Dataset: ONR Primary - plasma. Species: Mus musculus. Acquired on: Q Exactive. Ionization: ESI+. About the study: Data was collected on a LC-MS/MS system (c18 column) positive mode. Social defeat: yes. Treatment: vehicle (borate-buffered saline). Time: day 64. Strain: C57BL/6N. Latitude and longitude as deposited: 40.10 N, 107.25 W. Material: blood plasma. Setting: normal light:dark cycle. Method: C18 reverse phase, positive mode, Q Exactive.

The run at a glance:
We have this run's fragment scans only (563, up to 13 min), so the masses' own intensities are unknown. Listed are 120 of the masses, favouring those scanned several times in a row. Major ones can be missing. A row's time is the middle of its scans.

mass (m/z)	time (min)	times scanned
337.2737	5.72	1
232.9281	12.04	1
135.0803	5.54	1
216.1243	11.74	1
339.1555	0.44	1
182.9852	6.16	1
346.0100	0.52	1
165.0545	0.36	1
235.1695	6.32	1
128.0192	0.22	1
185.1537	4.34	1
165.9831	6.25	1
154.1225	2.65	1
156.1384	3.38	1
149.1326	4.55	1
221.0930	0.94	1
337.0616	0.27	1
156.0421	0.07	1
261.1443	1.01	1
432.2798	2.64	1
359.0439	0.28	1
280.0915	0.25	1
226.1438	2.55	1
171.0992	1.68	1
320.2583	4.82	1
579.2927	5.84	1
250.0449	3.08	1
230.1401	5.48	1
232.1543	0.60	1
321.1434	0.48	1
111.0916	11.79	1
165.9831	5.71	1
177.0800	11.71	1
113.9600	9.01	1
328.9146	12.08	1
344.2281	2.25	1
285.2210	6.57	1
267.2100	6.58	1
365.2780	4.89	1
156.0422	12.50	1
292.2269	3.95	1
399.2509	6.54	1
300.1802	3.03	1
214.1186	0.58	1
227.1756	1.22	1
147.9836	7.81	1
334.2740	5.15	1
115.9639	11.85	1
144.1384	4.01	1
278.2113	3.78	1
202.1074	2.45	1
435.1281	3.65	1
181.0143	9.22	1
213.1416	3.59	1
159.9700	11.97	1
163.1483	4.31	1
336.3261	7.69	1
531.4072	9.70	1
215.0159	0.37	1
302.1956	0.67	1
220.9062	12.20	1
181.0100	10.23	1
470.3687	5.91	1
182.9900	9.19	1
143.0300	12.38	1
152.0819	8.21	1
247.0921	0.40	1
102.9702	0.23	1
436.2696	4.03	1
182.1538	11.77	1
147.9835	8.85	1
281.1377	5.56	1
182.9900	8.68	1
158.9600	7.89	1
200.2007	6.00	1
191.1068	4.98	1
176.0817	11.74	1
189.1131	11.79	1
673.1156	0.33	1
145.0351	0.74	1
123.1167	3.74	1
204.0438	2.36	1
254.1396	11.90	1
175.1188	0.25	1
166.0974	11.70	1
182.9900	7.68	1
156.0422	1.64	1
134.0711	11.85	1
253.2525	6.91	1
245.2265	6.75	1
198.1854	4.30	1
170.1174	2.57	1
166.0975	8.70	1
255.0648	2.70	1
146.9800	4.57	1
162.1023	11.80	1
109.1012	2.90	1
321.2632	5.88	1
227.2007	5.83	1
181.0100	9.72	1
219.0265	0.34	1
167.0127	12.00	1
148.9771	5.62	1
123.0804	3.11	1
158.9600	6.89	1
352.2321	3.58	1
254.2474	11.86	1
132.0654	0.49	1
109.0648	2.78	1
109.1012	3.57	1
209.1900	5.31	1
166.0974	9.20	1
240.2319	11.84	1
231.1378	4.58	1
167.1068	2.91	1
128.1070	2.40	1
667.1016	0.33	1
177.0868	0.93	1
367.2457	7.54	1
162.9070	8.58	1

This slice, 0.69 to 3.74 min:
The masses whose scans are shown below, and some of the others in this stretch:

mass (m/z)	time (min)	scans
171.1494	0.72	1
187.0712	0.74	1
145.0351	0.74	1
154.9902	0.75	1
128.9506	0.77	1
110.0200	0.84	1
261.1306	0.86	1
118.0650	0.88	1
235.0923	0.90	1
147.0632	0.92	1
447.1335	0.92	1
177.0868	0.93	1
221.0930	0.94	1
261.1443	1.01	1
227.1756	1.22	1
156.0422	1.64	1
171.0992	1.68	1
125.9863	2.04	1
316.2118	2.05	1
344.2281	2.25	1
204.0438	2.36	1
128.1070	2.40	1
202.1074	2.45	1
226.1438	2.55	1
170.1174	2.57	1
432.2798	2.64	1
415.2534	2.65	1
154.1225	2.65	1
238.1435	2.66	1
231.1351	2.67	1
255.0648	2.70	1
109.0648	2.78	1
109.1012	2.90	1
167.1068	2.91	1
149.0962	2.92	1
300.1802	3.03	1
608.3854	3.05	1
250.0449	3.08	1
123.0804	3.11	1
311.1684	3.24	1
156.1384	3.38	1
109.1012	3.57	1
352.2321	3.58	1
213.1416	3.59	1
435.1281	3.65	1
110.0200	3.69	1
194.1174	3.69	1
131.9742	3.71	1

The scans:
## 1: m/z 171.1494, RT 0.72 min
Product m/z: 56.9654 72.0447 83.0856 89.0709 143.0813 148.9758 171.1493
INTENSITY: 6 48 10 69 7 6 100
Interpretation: Ion C9H19N2O+, likely [M+H]+ of C9H18N2O; structure open.
Peak formulas, by exact mass: 171.1493 = C9H19N2O+ (precursor); 89.0709 = C3H9N2O+; 83.0856 = C6H11+; 72.0447 = C3H6NO+
Chance of each structure for C9H18N2O [M+H]+: 3-Cyclohexyl-1,1-dimethylurea, CN(C)C(=O)NC1CCCCC1 (28%); not listed (72%)

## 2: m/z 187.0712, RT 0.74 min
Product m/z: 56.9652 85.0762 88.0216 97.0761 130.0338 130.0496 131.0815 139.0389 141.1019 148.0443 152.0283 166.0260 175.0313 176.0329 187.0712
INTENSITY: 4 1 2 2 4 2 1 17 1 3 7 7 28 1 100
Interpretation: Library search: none. No formula scored well. Low-mass fragments fit 139.0389 C7H7O3+, 130.0496 C5H8NO3+, 97.0761 C5H9N2+.

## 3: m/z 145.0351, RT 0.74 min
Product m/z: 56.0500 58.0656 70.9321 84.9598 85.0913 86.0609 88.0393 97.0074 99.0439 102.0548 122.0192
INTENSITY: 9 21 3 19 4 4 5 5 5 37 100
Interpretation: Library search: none. No formula scored well.

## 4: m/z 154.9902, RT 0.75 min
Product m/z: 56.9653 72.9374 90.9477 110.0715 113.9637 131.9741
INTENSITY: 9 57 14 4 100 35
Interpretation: Likely inorganic or metal-containing ion.

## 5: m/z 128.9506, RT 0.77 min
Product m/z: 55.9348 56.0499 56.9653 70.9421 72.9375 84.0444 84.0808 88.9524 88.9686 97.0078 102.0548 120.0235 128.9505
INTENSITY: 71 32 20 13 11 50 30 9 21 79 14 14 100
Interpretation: Likely inorganic or metal-containing ion.

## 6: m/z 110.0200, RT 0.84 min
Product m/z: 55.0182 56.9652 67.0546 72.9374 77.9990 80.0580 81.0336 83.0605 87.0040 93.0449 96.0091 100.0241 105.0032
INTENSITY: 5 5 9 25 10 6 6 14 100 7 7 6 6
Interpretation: Likely inorganic or metal-containing ion. A better scan would help confirm this.

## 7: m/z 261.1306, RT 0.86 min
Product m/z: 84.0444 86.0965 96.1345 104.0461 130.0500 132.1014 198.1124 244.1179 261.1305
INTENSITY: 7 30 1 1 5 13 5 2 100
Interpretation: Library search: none. No formula scored well. Low-mass fragments fit 132.1014 C6H14NO2+, 86.0965 C5H12N+, 84.0444 C4H6NO+.

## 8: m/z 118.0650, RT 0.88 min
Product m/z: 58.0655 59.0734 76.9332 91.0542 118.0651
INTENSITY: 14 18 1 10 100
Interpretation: The ion is C8H8N+.

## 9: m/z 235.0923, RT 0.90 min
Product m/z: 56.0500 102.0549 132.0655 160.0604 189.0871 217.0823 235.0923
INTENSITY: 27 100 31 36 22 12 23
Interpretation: [M+H]+ of C8H14N2O6, probably Ethylenediaminetriacetic acid, O=C(O)CNCCN(CC(=O)O)CC(=O)O. Likely class: Carboxylic acids and derivatives.
Peak formulas, by exact mass: 235.0923 = C8H15N2O6+ (precursor); 217.0823 = C8H13N2O5+; 189.0871 = C7H13N2O4+; 160.0604 = C6H10NO4+ (*CCN(CC(=O)O)CC(=O)O); 132.0655 = C5H10NO3+; 102.0549 = C4H8NO2+ (*CCNCC(=O)O); 56.0500 = C3H6N+
Chance of each structure for C8H14N2O6 [M+H]+: Ethylenediaminetriacetic acid, O=C(O)CNCCN(CC(=O)O)CC(=O)O (71%); not listed (29%)

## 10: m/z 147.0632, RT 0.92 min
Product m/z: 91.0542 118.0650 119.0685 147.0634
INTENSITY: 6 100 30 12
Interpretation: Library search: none. No formula scored well.

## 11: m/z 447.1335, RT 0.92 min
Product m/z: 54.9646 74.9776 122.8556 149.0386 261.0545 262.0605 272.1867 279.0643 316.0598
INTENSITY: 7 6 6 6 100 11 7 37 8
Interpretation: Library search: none. Formula candidates: C20H23N4O6S+ 0.52. If right, neutral C20H22N4O6S, [M+H]+.

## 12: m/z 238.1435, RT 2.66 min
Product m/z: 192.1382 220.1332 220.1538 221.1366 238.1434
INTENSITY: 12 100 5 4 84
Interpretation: The ion is C13H20NO3+.
Peak formulas, by exact mass: 238.1434 = C13H20NO3+ (precursor); 220.1332 = C13H18NO2+; 192.1382 = C12H18NO+

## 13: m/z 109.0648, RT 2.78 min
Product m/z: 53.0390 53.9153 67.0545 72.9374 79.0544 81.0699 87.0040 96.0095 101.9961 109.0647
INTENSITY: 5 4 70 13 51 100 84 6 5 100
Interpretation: The ion is C7H9O+.
Peak formulas, by exact mass: 109.0647 = C7H9O+ (precursor); 81.0699 = C6H9+; 79.0544 = C6H7+; 67.0545 = C5H7+; 53.0390 = C4H5+

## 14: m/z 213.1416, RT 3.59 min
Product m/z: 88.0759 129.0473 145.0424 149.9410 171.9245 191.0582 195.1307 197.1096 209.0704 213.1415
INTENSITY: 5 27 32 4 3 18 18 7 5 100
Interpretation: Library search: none. No formula scored well. Mass differences fit H2O to 195.1307.

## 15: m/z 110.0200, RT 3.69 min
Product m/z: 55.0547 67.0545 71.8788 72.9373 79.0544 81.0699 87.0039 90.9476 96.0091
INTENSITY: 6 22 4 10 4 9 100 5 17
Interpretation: Likely inorganic or metal-containing ion. A better scan would help confirm this.

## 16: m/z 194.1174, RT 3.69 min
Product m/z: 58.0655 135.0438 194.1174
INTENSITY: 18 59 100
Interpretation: [M]+ of C11H16NO2; best candidate, uncertain: (4-carboxyphenyl)methyl-trimethylazanium, C[N+](C)(C)Cc1ccc(C(=O)O)cc1.
Peak formulas, by exact mass: 194.1174 = C11H16NO2+ (precursor); 135.0438 = C8H7O2+; 58.0655 = C3H8N+
Chance of each structure for C11H16NO2 [M]+: (4-carboxyphenyl)methyl-trimethylazanium, C[N+](C)(C)Cc1ccc(C(=O)O)cc1 (57%); (3-carboxyphenyl)methyl-trimethylazanium, C[N+](C)(C)Cc1cccc(C(=O)O)c1 (6%); not listed (37%)

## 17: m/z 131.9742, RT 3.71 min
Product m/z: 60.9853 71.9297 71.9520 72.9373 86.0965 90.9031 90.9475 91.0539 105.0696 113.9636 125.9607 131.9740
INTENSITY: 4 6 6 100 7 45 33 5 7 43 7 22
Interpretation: Likely inorganic or metal-containing ion.

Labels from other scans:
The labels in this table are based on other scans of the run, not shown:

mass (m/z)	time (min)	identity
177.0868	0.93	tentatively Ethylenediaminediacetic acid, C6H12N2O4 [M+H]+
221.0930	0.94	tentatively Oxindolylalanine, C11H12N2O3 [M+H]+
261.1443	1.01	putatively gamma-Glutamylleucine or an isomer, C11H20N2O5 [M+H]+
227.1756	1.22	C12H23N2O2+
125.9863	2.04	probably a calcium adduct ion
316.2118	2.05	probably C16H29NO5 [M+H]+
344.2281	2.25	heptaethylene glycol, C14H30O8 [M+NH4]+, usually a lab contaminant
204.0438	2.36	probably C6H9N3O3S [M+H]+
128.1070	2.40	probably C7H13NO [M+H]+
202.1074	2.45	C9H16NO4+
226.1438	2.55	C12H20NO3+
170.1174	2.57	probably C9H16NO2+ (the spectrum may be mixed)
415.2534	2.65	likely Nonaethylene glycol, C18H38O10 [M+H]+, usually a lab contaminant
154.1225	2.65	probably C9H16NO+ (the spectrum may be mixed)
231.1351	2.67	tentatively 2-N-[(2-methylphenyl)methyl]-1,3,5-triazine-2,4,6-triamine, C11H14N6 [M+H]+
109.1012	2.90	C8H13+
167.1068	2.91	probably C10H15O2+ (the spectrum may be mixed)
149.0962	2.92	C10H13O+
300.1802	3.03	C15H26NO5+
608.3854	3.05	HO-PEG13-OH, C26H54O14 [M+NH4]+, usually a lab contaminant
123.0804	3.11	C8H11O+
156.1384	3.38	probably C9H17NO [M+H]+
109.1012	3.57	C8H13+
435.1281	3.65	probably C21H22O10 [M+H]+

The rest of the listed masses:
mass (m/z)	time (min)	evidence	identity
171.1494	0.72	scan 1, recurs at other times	probably C9H18N2O [M+H]+ (perhaps background, or a peak's tail)
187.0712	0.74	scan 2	unknown
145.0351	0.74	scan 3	unknown
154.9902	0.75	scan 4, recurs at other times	probably an inorganic or metal-containing ion (perhaps background, or a peak's tail)
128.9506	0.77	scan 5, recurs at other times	probably an inorganic or metal-containing ion (perhaps background, or a peak's tail)
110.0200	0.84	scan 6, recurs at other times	probably an inorganic or metal-containing ion (perhaps background, or a peak's tail)
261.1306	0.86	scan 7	unknown
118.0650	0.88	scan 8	probably C8H8N+
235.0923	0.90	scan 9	likely Ethylenediaminetriacetic acid, C8H14N2O6 [M+H]+
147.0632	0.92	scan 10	unknown
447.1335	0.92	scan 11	unknown
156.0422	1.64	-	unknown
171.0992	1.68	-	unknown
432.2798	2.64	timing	probably [M+NH4]+ of the molecule that gives 415.2534 (likely Nonaethylene glycol), usually a lab contaminant
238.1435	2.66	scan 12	C13H20NO3+
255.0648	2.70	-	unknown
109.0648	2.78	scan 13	C7H9O+
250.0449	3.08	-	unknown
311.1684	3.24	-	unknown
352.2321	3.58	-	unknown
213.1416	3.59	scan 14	unknown
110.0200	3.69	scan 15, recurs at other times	probably an inorganic or metal-containing ion (perhaps background, or a peak's tail)
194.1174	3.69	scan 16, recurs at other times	tentatively (4-carboxyphenyl)methyl-trimethylazanium, C11H16NO2 [M]+, usually a lab contaminant (perhaps background, or a peak's tail)
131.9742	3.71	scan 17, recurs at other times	probably an inorganic or metal-containing ion (perhaps background, or a peak's tail)

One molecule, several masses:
- At 2.65 min, 2 masses probably come from one molecule, likely Nonaethylene glycol (C18H38O10), usually a lab contaminant: 415.2534 [M+H]+ and 432.2798 [M+NH4]+.